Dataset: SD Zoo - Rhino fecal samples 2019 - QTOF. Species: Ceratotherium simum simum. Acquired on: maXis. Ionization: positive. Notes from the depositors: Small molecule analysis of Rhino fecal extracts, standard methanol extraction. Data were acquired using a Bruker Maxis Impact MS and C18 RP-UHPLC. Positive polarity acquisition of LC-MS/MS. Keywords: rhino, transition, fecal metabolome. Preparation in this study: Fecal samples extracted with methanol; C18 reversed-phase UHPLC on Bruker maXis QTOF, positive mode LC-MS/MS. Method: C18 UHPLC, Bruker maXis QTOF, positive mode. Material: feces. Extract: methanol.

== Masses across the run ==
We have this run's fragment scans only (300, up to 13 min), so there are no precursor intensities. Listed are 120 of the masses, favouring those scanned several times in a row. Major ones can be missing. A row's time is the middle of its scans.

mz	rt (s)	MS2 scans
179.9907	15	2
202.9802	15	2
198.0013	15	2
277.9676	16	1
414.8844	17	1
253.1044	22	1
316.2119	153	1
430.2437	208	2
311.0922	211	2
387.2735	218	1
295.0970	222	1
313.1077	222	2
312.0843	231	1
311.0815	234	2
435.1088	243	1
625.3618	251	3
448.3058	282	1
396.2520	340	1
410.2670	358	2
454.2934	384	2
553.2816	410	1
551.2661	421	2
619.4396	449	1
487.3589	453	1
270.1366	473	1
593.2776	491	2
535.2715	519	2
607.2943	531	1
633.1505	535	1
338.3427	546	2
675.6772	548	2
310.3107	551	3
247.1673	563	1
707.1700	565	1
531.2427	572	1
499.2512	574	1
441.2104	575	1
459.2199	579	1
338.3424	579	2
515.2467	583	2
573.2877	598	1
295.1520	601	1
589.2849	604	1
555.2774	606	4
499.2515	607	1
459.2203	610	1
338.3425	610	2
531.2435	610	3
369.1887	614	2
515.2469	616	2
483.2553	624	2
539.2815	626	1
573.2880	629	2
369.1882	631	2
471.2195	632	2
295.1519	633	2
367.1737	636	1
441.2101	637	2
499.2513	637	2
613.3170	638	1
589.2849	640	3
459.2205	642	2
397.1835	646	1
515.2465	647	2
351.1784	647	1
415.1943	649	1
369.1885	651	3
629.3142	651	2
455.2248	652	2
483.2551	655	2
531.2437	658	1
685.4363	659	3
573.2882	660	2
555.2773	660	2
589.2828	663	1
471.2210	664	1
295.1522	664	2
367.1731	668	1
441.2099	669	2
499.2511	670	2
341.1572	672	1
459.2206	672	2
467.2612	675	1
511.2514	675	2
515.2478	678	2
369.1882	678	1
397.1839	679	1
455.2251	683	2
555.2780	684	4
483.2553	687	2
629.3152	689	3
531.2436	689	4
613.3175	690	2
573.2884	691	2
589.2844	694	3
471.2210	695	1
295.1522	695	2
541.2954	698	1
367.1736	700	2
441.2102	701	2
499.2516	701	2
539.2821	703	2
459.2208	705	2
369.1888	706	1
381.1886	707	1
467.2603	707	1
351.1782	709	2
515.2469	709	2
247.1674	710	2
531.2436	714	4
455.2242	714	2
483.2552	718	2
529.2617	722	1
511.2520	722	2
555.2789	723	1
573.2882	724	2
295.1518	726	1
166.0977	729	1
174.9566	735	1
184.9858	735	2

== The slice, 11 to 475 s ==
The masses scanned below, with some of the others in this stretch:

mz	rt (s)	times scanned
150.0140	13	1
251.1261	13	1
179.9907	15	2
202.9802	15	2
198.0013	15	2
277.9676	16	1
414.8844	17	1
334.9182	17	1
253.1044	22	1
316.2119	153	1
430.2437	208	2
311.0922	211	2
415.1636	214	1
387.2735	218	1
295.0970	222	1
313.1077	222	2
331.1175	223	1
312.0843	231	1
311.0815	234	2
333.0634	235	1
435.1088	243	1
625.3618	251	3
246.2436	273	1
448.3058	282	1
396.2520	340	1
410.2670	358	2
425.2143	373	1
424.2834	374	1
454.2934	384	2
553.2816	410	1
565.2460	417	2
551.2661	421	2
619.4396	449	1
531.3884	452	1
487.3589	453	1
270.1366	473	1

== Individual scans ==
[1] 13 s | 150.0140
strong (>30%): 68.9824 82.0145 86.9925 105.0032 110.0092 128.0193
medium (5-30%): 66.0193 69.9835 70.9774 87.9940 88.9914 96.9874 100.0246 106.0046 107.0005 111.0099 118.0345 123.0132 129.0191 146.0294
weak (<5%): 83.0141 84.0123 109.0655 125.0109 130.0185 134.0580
Reads as magnesium adduct ion (MgC4H7O3Na+).

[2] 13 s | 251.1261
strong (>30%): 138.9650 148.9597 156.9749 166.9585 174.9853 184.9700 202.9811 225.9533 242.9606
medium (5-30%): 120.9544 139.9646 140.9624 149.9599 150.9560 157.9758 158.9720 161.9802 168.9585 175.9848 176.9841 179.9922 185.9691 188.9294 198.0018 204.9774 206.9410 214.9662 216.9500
Tentative composition C10H15N6O2+. This scan alone may not settle the call. Some main peaks are unassigned, so the spectrum may be mixed.

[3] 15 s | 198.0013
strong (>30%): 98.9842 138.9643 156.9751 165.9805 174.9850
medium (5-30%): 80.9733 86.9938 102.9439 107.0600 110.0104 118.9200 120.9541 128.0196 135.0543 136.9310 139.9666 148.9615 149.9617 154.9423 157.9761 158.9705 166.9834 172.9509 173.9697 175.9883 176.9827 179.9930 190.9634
Likely inorganic or metal-containing ion.

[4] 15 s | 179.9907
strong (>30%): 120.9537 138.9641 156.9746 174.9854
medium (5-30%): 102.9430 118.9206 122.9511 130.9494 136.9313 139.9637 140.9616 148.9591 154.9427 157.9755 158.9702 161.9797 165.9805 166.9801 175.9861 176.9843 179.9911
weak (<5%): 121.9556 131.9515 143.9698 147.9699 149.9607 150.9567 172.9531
Likely inorganic or metal-containing ion.

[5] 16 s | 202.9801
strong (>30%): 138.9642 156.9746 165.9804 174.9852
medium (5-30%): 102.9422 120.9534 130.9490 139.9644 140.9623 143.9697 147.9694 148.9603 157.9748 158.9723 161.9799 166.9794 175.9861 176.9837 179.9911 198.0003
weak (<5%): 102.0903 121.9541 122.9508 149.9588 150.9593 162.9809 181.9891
Likely inorganic or metal-containing ion.

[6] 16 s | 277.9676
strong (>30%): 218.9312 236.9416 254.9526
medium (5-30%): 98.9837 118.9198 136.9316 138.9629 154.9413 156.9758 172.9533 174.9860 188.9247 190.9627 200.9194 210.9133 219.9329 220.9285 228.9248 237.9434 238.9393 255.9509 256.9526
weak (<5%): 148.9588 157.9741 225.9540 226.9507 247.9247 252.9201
Likely inorganic or metal-containing ion.

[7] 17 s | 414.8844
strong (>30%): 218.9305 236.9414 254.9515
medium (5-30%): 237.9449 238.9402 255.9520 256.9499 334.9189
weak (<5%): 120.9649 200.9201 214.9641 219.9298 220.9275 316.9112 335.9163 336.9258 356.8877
Likely inorganic or metal-containing ion.

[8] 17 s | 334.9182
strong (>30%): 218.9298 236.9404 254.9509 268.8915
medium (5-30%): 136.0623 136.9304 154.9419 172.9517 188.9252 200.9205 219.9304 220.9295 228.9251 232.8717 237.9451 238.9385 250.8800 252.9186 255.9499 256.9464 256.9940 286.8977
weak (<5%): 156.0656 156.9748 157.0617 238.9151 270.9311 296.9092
Likely inorganic or metal-containing ion.

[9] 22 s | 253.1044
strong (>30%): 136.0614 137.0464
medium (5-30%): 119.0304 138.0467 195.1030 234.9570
Tentative composition C9H13N6O3+.
Peak assignments: 136.0614 C5H6N5+

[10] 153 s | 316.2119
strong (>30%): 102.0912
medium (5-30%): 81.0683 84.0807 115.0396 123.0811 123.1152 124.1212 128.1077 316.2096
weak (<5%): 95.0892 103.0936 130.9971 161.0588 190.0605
Likely formula C16H29NO5 ([M+H]+, ion C16H30NO5+). Likely class: Fatty Acyls.
Ranked candidates for C16H29NO5 [M+H]+: COC(=O)CCC(=O)OCCN1C(C)(C)CC(O)CC1(C)C: 0.11; CC1(C)CC(OC(=O)CCCC(=O)O)CC(C)(C)N1CCO (in silico): 0.03; COC(=O)CCC(=O)OC1CC(C)(C)N(CCO)C(C)(C)C1 (in silico): 0.03; other: 0.83
Peak assignments: 84.0807 C5H10N+; 102.0912 C5H12NO+; 115.0396 C5H7O3+; 123.0811 C8H11O+; 128.1077 C7H14NO+; 161.0588 C10H9O2+; 316.2096 C16H30NO5+ precursor

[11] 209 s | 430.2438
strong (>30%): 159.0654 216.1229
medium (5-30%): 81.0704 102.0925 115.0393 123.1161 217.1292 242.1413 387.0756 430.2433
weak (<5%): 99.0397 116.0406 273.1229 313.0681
Likely COC(=O)CCC(=O)OCCN1C(C)(C)CC(OC(=O)CCC(=O)OC)CC1(C)C (C21H35NO8, [M+H]+). Likely class: Carboxylic acids and derivatives.
Ranked candidates for C21H35NO8 [M+H]+: COC(=O)CCC(=O)OCCN1C(C)(C)CC(OC(=O)CCC(=O)OC)CC1(C)C: 0.77; other: 0.23
Peak assignments: 81.0704 C6H9+; 102.0925 C5H12NO+; 115.0393 C5H7O3+ (piece *C(=O)CCC(=O)OC); 123.1161 C9H15+; 159.0654 C7H11O4+ (piece *CCOC(=O)CCC(=O)OC); 216.1229 C10H18NO4+; 430.2433 C21H36NO8+ precursor

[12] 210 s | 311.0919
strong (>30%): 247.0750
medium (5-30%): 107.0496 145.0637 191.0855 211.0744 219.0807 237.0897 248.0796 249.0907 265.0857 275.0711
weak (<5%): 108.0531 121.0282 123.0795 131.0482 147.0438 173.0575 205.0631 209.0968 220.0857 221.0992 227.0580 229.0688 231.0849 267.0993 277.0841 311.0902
Likely formula C18H14O5 ([M+H]+, ion C18H15O5+).
Peak assignments: 107.0496 C7H7O+; 145.0637 C10H9O+; 147.0438 C9H7O2+; 191.0855 C15H11+; 211.0744 C14H11O2+; 219.0807 C16H11O+ (loss of C2H4O4); 237.0897 C16H13O2+ (loss of C2H2O3); 247.0750 C17H11O2+ (loss of CH2O2 + H2O); 249.0907 C17H13O2+ (loss of CH2O3); 265.0857 C17H13O3+ (loss of CH2O2); 275.0711 C18H11O3+ (loss of 2 H2O); 311.0902 C18H15O5+ precursor

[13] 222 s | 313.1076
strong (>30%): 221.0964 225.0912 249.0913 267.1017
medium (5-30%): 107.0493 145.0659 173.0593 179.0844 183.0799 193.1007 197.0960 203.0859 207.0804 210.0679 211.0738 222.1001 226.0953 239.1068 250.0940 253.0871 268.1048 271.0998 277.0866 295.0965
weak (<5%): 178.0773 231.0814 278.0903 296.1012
Likely formula C18H16O5 ([M+H]+, ion C18H17O5+).
Peak assignments: 107.0493 C7H7O+; 145.0659 C10H9O+; 173.0593 C11H9O2+; 183.0799 C13H11O+; 193.1007 C15H13+; 197.0960 C14H13O+; 203.0859 C16H11+; 207.0804 C15H11O+; 221.0964 C16H13O+ (loss of C2H4O4); 225.0912 C15H13O2+ (loss of C3H4O3); 231.0814 C17H11O+; 239.1068 C16H15O2+ (loss of C2H2O3); 249.0913 C17H13O2+ (loss of CH2O2 + H2O); 253.0871 C16H13O3+ (loss of C2H4O2); 267.1017 C17H15O3+ (loss of CH2O2); 277.0866 C18H13O3+ (loss of 2 H2O); 295.0965 C18H15O4+ (loss of H2O)

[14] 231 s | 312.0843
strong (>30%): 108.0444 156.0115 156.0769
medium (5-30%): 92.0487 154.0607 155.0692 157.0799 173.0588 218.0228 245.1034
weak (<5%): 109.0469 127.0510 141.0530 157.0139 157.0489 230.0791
Likely Sulfadimethoxine, COc1cc(NS(=O)(=O)c2ccc(N)cc2)nc(OC)n1 (C12H14N4O4S, [M+H]+). Likely class: Benzene and substituted derivatives. What was isolated is the M+1 isotope of that ion.

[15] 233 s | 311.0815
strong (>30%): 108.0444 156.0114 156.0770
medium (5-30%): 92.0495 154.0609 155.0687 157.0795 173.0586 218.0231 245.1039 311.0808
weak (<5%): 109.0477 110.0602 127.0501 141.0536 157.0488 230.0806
Likely Sulfadimethoxine, COc1cc(NS(=O)(=O)c2ccc(N)cc2)nc(OC)n1 (C12H14N4O4S, [M+H]+). Likely class: Benzene and substituted derivatives.
Ranked candidates for C12H14N4O4S [M+H]+: Sulfadimethoxine, COc1cc(NS(=O)(=O)c2ccc(N)cc2)nc(OC)n1: 0.79; sulphamoprine, COc1cc(OC)nc(NS(=O)(=O)c2ccc(N)cc2)n1: 0.09; Sulfadoxine, COc1ncnc(NS(=O)(=O)c2ccc(N)cc2)c1OC: 0.05; other: 0.07
Peak assignments: 92.0495 C6H6N+ (piece *c1ccc(N)cc1); 108.0444 C6H6NO+; 154.0609 C6H8N3O2+ (piece *Nc1cc(OC)nc(OC)n1); 156.0114 C6H6NO2S+ (piece *S(=O)(=O)c1ccc(N)cc1); 156.0770 C6H10N3O2+ (piece *Nc1cc(OC)nc(OC)n1); 218.0231 C6H8N3O4S+ (piece *S(=O)(=O)Nc1cc(OC)nc(OC)n1); 245.1039 C12H13N4O2+ (loss of H2O2S); 311.0808 C12H15N4O4S+ precursor

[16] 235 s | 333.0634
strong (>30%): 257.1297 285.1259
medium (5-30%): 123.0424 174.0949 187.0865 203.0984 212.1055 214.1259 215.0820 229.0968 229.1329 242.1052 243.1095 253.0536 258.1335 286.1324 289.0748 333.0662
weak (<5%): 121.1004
Appears at about the same time as scan 15, and together they fit one molecule, C12H14N4O4S, as [M+H]+ there and [M+Na]+ here. The ion is then C12H14N4NaO4S+.

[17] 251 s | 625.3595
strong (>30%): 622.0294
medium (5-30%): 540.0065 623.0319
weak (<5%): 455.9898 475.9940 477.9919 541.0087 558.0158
Composition C34H49N4O7+; not identified further. This scan alone may not settle the call. Some main peaks are unassigned, so the spectrum may be mixed.

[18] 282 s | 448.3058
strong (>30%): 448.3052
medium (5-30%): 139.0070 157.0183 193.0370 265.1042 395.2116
Tentative composition C26H42NO5+. This scan alone may not settle the call.

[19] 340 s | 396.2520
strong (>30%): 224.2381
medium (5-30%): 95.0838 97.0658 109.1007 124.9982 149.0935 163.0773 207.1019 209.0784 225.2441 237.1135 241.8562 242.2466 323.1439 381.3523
Tentative composition C18H39NO6P+.
Peak assignments: 97.0658 C6H9O+; 109.1007 C8H13+; 207.1019 C12H15O3+; 224.2381 C15H30N+; 242.2466 C15H32NO+

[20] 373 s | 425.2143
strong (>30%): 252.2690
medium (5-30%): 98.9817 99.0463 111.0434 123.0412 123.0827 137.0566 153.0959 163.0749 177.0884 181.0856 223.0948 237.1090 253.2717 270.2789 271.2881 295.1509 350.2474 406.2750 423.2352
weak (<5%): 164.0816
Tentative composition C20H34NaO8+. This spectrum alone may not be enough to confirm it. Some main peaks are unassigned, so the spectrum may be mixed.

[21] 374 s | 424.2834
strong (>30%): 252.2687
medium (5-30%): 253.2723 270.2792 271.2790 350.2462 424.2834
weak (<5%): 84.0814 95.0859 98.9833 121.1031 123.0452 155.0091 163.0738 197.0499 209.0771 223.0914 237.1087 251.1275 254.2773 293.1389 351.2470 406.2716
Likely formula C20H42NO6P ([M+H]+, ion C20H43NO6P+). Likely class: Glycerophospholipids.
Peak assignments: 84.0814 C5H10N+; 252.2687 C17H34N+; 270.2792 C17H36NO+; 350.2462 C17H37NO4P+ (loss of C3H6O2); 424.2834 C20H43NO6P+ precursor

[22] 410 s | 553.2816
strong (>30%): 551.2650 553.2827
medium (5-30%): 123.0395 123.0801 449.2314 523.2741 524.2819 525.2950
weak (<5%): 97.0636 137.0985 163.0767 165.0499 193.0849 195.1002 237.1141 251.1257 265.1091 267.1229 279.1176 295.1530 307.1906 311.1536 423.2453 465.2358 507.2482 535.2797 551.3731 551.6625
Tentative composition C30H42NaO8+. This scan alone may not settle the call.

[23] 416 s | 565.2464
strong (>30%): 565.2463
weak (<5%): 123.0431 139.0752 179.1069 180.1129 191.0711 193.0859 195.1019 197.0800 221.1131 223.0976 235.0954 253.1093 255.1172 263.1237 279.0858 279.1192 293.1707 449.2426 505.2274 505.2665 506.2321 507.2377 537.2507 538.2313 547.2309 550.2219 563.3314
Likely formula C33H32N4O5 ([M+H]+, ion C33H33N4O5+). This scan alone may not settle the call.
Ranked candidates for C33H32N4O5 [M+H]+: C=CC1=C(C)c2nc1cc1[nH]c(cc3nc(cc4[nH]c([o+]2)c(C=C)c4C)C(C)=C3CCC(=O)O)c(CCC(=O)[O-])c1C: 0.16; C=Cc1c(C)c2cc3nc(c4c5nc(cc6[nH]c(cc1[nH]2)c(C)c6CC)C(C)=C5C(=O)OC(=O)C4)C(CCC(=O)O)C3: 0.03; other: 0.81
Peak assignments: 139.0752 C8H11O2+; 179.1069 C11H15O2+; 180.1129 C9H14N3O+; 191.0711 C11H11O3+; 221.1131 C8H17N2O5+; 279.1192 C22H15+; 505.2274 C31H29N4O3+ (loss of C2H4O2); 537.2507 C32H33N4O4+ (loss of CO); 538.2313 C32H32N3O5+ (loss of HCN); 547.2309 C33H31N4O4+ (loss of H2O); 565.2463 C33H33N4O5+ precursor

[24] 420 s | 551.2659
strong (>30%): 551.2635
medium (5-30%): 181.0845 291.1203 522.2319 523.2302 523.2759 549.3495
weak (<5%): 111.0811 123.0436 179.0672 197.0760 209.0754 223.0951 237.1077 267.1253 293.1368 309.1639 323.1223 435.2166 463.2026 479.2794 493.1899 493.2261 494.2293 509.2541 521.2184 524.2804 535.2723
Likely formula C33H34N4O4 ([M+H]+, ion C33H35N4O4+). Likely class: Tetrapyrroles and derivatives. This scan alone may not settle the call.
Ranked candidates for C33H34N4O4 [M+H]+: CCCC1=C(C)c2cc3nc(cc4[nH]c(cc5[nH]c6c(c1n2)C(=O)OC(=O)c6c5C)C(CC)C4C)C(C(C)=O)=C3C: 0.12; CCC1=C(C)C2=NC1=CC1=NC3=C(C(=O)OC(=O)C3=C1C)C1=NC(=CC3=NC(=C2)C(CC)=C3C)C(C)C1CCCO (in silico): 0.03; other: 0.85
Peak assignments: 111.0811 C7H11O+; 309.1639 C24H21+; 435.2166 C28H27N4O+; 463.2026 C30H27N2O3+ (loss of C3H8N2O); 479.2794 C31H35N4O+ (loss of C2O3); 493.1899 C29H25N4O4+ (loss of C4H10); 493.2261 C30H29N4O3+ (loss of C3H6O); 494.2293 C32H32NO4+ (loss of CH3N3); 509.2541 C31H33N4O3+ (loss of C2H2O); 521.2184 C31H29N4O4+ (loss of C2H6); 523.2302 C31H31N4O4+ (loss of C2H4); 551.2635 C33H35N4O4+ precursor

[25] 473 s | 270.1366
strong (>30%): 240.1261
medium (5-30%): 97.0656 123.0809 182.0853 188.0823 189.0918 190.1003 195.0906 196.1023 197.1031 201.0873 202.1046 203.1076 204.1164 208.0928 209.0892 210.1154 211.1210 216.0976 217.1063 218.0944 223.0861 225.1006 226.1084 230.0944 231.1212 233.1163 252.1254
Mass differences fit H2O to 252.1254, CH2O to 240.1261, C2H4O2 to 210.1154. Small ions: 97.0656 C6H9O+. Formula candidates: C13H21ClN3O+, score 0.46. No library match.

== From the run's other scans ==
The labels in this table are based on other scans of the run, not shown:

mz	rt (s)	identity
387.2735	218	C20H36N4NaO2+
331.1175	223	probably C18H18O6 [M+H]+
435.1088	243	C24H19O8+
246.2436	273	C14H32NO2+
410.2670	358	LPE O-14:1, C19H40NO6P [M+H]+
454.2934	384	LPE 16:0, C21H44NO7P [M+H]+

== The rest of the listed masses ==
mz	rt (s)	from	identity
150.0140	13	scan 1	probably a magnesium adduct ion
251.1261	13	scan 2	tentatively C10H15N6O2+ (the spectrum may be mixed)
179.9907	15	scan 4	probably an inorganic or metal-containing ion
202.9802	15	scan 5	probably an inorganic or metal-containing ion
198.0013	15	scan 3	probably an inorganic or metal-containing ion
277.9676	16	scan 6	probably an inorganic or metal-containing ion
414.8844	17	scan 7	probably an inorganic or metal-containing ion
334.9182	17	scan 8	probably an inorganic or metal-containing ion
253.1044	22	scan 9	tentatively C9H13N6O3+
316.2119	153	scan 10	probably C16H29NO5 [M+H]+
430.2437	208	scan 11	likely COC(=O)CCC(=O)OCCN1C(C)(C)CC(OC(=O)CCC(=O)OC)CC1(C)C, C21H35NO8 [M+H]+, usually a lab contaminant
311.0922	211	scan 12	probably C18H14O5 [M+H]+
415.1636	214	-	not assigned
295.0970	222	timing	probably [M+H-2H2O]+ of the molecule that gives 331.1175 (C18H18O6)
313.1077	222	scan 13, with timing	probably [M+H-H2O]+ of the molecule that gives 331.1175 (C18H18O6)
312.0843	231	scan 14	perhaps an isotope peak of C12H15N4O4S+
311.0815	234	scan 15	likely Sulfadimethoxine, C12H14N4O4S [M+H]+, often an added standard
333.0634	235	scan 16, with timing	probably [M+Na]+ of the molecule that gives 311.0815 (likely Sulfadimethoxine), often an added standard
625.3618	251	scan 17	probably C34H49N4O7+ (the spectrum may be mixed)
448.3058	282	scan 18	tentatively C26H42NO5+
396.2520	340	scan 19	tentatively C18H39NO6P+
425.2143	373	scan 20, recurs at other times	tentatively C20H34NaO8+ (the spectrum may be mixed) (perhaps background, or a peak's tail)
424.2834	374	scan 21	probably C20H42NO6P [M+H]+
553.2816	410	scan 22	tentatively C30H42NaO8+
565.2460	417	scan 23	probably C33H32N4O5 [M+H]+
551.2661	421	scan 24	probably C33H34N4O4 [M+H]+
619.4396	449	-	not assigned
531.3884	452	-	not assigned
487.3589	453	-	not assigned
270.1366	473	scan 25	not assigned

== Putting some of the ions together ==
- At 223 s, 3 masses probably come from one molecule, C18H18O6: 331.1175 [M+H]+, 313.1077 [M+H-H2O]+ and 295.0970 [M+H-2H2O]+.
- At 234 s, 2 masses probably come from one molecule, likely Sulfadimethoxine (C12H14N4O4S), often an added standard: 311.0815 [M+H]+ and 333.0634 [M+Na]+.